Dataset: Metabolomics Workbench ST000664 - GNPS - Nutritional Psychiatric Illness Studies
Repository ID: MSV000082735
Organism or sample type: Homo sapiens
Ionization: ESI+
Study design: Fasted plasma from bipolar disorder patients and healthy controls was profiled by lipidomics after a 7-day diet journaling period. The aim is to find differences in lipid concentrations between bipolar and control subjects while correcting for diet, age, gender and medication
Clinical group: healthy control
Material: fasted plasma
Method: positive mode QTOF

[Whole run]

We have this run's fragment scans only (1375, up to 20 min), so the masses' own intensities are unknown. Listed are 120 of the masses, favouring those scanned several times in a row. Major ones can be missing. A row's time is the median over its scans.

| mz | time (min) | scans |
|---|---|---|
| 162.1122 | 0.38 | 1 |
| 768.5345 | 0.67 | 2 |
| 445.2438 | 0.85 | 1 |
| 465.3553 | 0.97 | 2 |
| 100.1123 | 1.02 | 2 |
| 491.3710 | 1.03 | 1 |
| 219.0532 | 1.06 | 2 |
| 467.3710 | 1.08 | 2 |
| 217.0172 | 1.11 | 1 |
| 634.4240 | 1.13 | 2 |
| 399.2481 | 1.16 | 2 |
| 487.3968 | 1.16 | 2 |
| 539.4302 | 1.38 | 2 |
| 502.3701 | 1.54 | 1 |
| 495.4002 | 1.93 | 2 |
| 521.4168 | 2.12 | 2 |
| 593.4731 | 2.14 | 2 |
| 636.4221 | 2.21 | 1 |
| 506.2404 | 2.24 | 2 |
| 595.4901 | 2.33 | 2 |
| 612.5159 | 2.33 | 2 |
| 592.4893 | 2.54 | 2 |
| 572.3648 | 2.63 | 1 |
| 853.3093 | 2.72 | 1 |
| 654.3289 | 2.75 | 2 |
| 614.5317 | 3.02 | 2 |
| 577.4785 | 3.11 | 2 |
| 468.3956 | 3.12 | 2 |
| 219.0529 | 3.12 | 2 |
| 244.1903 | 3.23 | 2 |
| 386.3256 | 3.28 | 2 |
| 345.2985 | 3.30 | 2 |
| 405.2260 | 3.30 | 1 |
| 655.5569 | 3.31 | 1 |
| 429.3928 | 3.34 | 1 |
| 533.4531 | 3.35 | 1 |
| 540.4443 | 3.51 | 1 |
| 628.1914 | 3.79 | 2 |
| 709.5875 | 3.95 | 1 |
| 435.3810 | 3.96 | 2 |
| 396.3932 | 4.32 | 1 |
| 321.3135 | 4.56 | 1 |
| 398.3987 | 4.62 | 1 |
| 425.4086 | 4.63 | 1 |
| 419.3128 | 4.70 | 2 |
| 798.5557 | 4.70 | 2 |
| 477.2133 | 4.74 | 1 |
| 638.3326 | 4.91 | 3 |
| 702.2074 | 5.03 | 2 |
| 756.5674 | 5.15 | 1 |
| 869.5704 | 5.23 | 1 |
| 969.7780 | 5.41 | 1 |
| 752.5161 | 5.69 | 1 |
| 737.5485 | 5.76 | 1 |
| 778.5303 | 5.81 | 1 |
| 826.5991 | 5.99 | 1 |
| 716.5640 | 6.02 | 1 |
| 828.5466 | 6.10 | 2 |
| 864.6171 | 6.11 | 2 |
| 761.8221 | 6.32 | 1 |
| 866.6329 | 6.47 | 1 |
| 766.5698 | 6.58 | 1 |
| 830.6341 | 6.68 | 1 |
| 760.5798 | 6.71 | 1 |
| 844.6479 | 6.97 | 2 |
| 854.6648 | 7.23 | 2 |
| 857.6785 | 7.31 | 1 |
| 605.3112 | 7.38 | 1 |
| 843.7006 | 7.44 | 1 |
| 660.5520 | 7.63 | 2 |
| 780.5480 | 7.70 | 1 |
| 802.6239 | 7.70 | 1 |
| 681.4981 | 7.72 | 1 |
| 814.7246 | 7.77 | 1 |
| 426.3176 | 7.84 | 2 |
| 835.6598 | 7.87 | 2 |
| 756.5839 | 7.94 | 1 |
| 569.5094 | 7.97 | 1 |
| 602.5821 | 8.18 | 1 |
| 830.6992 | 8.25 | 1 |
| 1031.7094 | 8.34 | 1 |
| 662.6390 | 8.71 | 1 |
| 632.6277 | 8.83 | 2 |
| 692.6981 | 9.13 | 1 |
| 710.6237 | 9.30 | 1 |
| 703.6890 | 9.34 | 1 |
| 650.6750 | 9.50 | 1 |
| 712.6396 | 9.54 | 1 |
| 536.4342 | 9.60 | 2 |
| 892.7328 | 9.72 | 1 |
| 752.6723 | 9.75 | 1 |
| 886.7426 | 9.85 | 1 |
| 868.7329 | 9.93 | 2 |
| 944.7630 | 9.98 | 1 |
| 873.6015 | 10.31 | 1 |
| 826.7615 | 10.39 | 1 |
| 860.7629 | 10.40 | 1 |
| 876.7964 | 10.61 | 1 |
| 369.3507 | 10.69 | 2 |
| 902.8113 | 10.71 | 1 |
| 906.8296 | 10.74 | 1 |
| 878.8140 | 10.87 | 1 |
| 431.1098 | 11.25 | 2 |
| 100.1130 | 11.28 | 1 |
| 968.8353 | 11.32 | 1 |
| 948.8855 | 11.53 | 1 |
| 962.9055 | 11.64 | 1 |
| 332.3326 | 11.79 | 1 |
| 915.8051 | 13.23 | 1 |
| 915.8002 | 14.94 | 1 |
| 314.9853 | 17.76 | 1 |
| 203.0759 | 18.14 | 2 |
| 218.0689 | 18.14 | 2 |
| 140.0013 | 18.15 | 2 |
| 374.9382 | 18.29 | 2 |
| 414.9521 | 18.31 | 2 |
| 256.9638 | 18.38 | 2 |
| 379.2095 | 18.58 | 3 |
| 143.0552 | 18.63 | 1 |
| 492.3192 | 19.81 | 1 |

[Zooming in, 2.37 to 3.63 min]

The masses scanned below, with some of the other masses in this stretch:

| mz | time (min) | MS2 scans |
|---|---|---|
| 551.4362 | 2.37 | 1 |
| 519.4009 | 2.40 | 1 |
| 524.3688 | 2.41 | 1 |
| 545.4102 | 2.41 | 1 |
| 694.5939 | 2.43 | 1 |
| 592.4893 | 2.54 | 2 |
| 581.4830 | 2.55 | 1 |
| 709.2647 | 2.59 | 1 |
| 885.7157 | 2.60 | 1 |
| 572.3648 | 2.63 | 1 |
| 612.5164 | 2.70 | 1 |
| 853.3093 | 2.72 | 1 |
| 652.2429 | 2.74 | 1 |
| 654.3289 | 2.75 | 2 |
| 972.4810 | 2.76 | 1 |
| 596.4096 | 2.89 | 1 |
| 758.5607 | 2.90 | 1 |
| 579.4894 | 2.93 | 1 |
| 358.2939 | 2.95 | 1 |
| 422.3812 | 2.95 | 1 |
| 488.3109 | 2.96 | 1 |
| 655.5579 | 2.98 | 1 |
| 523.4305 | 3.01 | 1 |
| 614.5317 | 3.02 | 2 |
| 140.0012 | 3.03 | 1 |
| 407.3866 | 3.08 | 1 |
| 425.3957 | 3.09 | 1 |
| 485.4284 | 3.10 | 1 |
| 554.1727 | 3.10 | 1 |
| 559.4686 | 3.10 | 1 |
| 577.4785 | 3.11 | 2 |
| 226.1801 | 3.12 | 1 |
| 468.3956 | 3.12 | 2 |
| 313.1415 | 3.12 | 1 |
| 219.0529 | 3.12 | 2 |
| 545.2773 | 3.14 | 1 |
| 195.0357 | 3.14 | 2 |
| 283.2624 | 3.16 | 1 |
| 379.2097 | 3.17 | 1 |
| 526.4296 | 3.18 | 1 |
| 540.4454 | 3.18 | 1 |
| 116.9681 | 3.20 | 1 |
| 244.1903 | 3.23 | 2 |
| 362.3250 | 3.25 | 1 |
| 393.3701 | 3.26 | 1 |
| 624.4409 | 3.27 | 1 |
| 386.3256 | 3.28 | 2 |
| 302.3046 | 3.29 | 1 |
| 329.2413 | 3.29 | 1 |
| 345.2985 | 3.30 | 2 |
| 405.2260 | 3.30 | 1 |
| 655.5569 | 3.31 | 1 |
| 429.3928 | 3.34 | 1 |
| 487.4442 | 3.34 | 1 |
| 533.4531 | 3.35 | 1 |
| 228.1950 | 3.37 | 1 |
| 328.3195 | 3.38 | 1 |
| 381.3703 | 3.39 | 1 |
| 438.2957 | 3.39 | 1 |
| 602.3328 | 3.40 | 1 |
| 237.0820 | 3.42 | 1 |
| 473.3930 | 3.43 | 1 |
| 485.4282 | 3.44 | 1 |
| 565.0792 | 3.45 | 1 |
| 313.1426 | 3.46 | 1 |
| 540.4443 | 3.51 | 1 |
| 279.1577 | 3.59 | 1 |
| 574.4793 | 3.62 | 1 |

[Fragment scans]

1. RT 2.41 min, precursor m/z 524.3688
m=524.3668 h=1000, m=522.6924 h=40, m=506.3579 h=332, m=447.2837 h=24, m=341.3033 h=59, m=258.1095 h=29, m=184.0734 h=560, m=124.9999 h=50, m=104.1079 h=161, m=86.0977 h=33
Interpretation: [M+H]+ of LPC 18:0, C26H54NO7P (rule-based lipid annotation).
Fragment ions:
- 104.1079 = C5H14NO+
- 124.9999 = C2H6O4P+
- 184.0734 = C5H15NO4P+
- 258.1095 = C8H21NO6P+
- 341.3033 = C21H41O3+
- 506.3579 = C26H53NO6P+
- 524.3668 = C26H55NO7P+ precursor

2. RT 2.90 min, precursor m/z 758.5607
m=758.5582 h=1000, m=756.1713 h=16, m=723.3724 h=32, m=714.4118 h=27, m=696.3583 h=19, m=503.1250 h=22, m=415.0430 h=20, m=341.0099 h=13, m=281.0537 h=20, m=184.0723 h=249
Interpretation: [M+H]+ of PC 34:2, C42H80NO8P (rule-based lipid annotation).

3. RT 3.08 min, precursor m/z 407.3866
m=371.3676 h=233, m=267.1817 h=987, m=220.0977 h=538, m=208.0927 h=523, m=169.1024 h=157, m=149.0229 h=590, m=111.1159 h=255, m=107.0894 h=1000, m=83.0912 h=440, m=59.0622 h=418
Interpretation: Best ion formula, uncertain: C27H51O2+. A better scan would help confirm this.

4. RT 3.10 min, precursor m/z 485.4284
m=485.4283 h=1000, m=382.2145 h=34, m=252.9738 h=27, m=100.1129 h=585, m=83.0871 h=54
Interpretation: Ranked ion formulas (unconfirmed): C28H57N2O4+ 0.42. Small ions: 100.1129 C6H14N+.

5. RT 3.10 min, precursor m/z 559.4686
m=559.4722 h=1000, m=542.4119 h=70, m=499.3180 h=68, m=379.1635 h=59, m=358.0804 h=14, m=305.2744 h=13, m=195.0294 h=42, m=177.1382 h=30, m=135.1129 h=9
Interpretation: Best ion formula, uncertain: C36H63O4+. A better scan would help confirm this.

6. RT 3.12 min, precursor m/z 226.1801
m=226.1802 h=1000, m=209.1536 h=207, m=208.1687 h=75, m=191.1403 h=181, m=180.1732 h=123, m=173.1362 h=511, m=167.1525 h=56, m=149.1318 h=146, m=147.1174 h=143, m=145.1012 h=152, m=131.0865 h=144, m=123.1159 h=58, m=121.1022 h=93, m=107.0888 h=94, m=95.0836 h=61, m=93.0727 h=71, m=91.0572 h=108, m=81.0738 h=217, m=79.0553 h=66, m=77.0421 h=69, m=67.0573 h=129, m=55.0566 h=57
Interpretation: Composition C13H24NO2+; not identified further. A better scan would help confirm this.

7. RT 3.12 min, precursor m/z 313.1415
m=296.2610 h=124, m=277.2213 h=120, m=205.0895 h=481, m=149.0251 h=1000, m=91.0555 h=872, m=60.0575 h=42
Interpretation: Composition C19H21O4+; not identified further. A better scan would help confirm this.

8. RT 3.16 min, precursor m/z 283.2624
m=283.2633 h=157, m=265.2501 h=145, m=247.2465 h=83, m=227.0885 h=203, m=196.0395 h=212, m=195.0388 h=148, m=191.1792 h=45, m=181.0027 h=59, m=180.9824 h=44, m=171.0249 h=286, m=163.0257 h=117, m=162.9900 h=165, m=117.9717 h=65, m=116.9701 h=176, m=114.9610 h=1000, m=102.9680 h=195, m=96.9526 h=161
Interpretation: Best ion formula, uncertain: C18H35O2+. A better scan would help confirm this. Some main peaks are unassigned, so the spectrum may be mixed.

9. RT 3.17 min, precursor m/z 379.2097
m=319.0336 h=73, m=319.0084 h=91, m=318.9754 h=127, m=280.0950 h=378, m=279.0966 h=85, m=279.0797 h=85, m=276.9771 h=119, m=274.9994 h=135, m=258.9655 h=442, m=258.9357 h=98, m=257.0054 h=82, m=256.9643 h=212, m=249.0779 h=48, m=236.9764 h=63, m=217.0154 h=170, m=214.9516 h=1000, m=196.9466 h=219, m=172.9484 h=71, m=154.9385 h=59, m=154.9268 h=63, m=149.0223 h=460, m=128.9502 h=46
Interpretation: Best ion formula, uncertain: C21H31O6+. A better scan would help confirm this. Some main peaks are unassigned, so the spectrum may be mixed.

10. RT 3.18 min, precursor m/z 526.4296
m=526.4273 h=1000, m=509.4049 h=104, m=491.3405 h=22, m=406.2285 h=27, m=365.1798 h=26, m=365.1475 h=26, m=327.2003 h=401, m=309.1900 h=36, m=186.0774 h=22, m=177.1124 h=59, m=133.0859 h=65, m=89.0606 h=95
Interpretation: Neutral losses: NH3 to 509.4049. Small ions: 89.0606 C4H9O2+. Commonly read as 89.0606 (polyethylene glycol unit), though other structures fit.

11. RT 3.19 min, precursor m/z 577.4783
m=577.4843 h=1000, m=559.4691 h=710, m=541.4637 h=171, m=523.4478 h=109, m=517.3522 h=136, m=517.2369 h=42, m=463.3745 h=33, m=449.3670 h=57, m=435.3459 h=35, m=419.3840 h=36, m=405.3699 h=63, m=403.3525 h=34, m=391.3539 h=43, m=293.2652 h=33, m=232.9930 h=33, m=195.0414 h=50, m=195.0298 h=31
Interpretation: Best ion formula, uncertain: C36H65O5+. A better scan would help confirm this. Confidence 0.75.
Fragment ions:
- 435.3459 = C27H47O4+
- 541.4637 = C36H61O3+
- 559.4691 = C36H63O4+
- 577.4843 = C36H65O5+ precursor

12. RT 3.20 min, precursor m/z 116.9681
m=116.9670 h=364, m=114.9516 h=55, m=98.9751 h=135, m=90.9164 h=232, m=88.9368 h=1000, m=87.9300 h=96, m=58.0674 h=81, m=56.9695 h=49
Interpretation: Reads as inorganic or metal-containing ion. Confidence 0.80.

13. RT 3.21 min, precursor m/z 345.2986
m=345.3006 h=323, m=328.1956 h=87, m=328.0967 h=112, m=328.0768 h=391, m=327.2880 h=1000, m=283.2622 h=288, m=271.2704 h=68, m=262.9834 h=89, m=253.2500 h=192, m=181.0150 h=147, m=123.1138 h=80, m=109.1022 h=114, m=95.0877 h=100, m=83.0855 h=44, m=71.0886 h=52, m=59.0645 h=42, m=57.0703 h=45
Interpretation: Likely formula C20H40O4 ([M+H]+, ion C20H41O4+). Confidence 0.85. Class: Glycerolipids. A better scan would help confirm this.
Fragment ions:
- 57.0703 = C4H9+
- 83.0855 = C6H11+
- 109.1022 = C8H13+
- 283.2622 = C18H35O2+
- 327.2880 = C20H39O3+
- 345.3006 = C20H41O4+ precursor

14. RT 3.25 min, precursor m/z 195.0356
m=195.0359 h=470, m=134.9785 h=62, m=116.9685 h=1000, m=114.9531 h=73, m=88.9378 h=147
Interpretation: Reads as inorganic or metal-containing ion. Confidence 0.80.

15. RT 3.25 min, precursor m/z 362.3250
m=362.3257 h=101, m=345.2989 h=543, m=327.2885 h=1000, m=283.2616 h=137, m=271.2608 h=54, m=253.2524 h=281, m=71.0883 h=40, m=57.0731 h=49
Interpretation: Appears at about the same time as scan 13, and together they fit one molecule, C20H40O4, as [M+H]+ there and [M+NH4]+ here. Probably MG 17:0, C20H40O4, as [M+NH4]+. Confidence 0.83.
Fragment ions:
- 253.2524 = C17H33O+
- 283.2616 = C18H35O2+
- 327.2885 = C20H39O3+
- 345.2989 = C20H41O4+
- 362.3257 = C20H44NO4+ precursor

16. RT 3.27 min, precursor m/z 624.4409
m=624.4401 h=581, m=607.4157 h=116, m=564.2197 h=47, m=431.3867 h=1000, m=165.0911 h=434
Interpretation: Ranked ion formulas (unconfirmed): C33H63NNaO8+ 0.89. If right, neutral C33H63NO8, [M+Na]+. Under C33H63NNaO8+: assigned ions: 607.4157 C33H60NaO8+, 165.0911 C10H13O2+.

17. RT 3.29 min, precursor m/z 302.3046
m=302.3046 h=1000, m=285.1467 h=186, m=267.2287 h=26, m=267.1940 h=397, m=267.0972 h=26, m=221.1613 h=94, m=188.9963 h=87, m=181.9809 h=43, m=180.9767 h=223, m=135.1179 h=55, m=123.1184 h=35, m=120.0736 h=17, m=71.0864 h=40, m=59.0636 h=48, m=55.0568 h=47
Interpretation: Composition C18H40NO2+; not identified further. A better scan would help confirm this.

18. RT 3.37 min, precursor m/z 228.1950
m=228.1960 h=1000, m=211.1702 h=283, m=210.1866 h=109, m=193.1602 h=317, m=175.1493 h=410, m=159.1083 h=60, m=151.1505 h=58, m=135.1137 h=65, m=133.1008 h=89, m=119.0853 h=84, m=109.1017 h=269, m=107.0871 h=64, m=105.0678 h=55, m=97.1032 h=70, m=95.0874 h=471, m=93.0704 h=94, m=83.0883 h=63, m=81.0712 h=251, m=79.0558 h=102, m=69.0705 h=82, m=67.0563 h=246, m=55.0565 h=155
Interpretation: Composition C13H26NO2+; not identified further.

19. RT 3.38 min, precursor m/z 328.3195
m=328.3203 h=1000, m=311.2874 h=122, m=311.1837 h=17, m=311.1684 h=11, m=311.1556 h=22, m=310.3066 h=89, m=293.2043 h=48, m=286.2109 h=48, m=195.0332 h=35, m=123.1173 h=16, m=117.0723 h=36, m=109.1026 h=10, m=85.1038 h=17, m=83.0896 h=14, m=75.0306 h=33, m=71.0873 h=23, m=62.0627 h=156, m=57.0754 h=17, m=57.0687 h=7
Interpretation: Composition C20H42NO2+; not identified further.

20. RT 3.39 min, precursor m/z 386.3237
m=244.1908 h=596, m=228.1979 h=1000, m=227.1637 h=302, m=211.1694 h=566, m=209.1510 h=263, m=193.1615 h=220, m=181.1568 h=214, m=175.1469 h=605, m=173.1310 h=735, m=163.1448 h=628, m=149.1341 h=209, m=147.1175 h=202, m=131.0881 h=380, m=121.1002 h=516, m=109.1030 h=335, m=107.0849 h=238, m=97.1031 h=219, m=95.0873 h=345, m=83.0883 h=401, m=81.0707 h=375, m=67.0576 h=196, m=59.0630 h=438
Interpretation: Small ions: 147.1175 C11H15+, 81.0707 C6H9+.

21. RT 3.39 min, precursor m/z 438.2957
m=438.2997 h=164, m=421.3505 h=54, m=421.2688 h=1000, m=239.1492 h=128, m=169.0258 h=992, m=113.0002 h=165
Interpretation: Best ion formula, uncertain: C21H45NO6P+. This spectrum alone may not be enough to confirm it. Confidence 0.77.
Fragment ions:
- 113.0002 = CH6O4P+
- 169.0258 = C4H10O5P+
- 438.2997 = C21H45NO6P+ precursor

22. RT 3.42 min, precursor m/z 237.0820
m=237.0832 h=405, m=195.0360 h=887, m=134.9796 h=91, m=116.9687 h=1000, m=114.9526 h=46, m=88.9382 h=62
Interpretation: Reads as inorganic or metal-containing ion. Confidence 0.93.

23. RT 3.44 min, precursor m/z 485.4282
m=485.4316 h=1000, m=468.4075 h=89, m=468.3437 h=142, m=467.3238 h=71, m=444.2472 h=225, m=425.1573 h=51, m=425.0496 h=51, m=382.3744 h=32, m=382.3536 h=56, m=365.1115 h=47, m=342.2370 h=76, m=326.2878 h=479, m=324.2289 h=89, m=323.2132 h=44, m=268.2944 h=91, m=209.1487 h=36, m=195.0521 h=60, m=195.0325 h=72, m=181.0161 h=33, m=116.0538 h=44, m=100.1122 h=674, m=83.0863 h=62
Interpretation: Neutral losses: NH3 to 468.4075. Small ions: 100.1122 C6H14N+, 83.0863 C6H11+.

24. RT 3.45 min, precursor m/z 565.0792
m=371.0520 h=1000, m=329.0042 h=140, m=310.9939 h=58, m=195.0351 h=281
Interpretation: Ranked ion formulas (unconfirmed): C16H27N2O16P2+ 0.24; C27H22N2O8PS+ 0.11.

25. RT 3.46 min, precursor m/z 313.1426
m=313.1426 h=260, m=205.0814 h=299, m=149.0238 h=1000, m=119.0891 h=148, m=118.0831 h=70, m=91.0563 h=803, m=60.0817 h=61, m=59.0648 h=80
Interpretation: Composition C19H21O4+; not identified further. A better scan would help confirm this.

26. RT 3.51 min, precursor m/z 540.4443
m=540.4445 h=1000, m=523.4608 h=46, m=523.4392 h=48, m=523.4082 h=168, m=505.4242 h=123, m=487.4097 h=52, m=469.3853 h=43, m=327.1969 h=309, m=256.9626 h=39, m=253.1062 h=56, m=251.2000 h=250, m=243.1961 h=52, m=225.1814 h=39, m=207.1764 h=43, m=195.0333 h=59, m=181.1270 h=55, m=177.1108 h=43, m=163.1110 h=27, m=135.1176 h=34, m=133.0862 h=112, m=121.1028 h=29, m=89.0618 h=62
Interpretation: Best ion formula, uncertain: C28H62NO8+.

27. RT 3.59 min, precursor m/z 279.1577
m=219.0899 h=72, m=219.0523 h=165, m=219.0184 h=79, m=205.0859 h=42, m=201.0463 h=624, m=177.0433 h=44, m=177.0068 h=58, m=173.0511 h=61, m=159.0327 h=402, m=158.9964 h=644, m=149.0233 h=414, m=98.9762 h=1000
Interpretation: Likely calcium adduct ion: CaC10H27N2O4+. Confidence 0.73.

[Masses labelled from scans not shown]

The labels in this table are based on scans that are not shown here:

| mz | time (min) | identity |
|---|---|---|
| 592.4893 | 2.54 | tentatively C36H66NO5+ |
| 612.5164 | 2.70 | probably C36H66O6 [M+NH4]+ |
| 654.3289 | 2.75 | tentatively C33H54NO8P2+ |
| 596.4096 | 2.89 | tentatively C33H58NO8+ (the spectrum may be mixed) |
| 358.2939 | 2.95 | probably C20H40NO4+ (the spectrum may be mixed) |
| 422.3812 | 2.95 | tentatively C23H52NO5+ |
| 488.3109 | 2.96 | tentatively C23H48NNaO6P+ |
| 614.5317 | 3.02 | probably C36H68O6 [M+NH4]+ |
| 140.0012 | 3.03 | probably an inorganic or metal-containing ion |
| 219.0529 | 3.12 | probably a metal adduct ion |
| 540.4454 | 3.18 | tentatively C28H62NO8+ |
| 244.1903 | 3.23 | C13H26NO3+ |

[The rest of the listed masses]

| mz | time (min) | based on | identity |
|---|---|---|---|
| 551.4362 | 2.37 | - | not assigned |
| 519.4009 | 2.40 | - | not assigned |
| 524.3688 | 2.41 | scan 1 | LPC 18:0, C26H54NO7P [M+H]+ |
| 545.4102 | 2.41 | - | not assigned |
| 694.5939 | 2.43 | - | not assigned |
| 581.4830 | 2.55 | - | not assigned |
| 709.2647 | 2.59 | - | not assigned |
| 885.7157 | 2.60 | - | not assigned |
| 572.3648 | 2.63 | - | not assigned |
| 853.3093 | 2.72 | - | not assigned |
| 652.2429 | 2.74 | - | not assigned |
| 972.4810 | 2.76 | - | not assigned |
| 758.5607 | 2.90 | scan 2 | PC 34:2, C42H80NO8P [M+H]+ |
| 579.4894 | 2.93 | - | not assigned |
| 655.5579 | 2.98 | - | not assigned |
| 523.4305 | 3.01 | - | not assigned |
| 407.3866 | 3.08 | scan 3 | tentatively C27H51O2+ |
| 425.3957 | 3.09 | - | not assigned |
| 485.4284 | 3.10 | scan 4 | not assigned |
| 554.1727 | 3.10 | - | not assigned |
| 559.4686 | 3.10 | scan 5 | tentatively C36H63O4+ |
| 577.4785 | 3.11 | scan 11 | tentatively C36H65O5+ |
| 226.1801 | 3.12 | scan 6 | probably C13H24NO2+ |
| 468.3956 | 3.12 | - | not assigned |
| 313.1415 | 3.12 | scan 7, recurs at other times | probably C19H21O4+ (perhaps background, or a peak's tail) |
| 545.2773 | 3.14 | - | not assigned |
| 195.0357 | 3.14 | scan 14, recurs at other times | probably an inorganic or metal-containing ion (perhaps background, or a peak's tail) |
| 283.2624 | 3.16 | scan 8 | tentatively C18H35O2+ (the spectrum may be mixed) |
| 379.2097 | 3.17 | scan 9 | tentatively C21H31O6+ (the spectrum may be mixed) |
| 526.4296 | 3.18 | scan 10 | not assigned |
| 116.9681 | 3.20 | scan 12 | probably an inorganic or metal-containing ion |
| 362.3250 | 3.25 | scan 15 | likely MG 17:0, C20H40O4 [M+NH4]+ |
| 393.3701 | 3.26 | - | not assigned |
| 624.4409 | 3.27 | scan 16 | not assigned |
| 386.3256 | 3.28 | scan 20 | not assigned |
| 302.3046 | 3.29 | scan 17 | probably C18H40NO2+ |
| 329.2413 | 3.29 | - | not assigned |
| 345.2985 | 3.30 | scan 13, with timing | probably [M+H]+ of the molecule that gives 362.3250 (likely MG 17:0) |
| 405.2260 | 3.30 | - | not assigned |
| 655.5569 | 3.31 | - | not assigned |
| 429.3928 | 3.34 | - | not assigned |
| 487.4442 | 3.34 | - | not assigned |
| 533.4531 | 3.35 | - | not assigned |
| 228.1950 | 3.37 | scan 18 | probably C13H26NO2+ |
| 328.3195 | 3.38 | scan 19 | probably C20H42NO2+ |
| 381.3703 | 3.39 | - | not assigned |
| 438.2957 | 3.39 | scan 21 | tentatively C21H45NO6P+ |
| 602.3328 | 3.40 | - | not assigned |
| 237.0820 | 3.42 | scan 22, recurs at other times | probably an inorganic or metal-containing ion (perhaps background, or a peak's tail) |
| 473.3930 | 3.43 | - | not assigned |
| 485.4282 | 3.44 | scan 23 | not assigned |
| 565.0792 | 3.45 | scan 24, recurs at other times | not assigned (perhaps background, or a peak's tail) |
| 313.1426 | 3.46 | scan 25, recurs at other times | probably C19H21O4+ (perhaps background, or a peak's tail) |
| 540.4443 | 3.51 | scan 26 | tentatively C28H62NO8+ |
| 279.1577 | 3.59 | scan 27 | probably a calcium adduct ion |
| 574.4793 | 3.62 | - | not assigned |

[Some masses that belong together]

- At 3.25 min, 2 masses probably come from one molecule, likely MG 17:0 (C20H40O4): 362.3250 [M+NH4]+ and 345.2985 [M+H]+.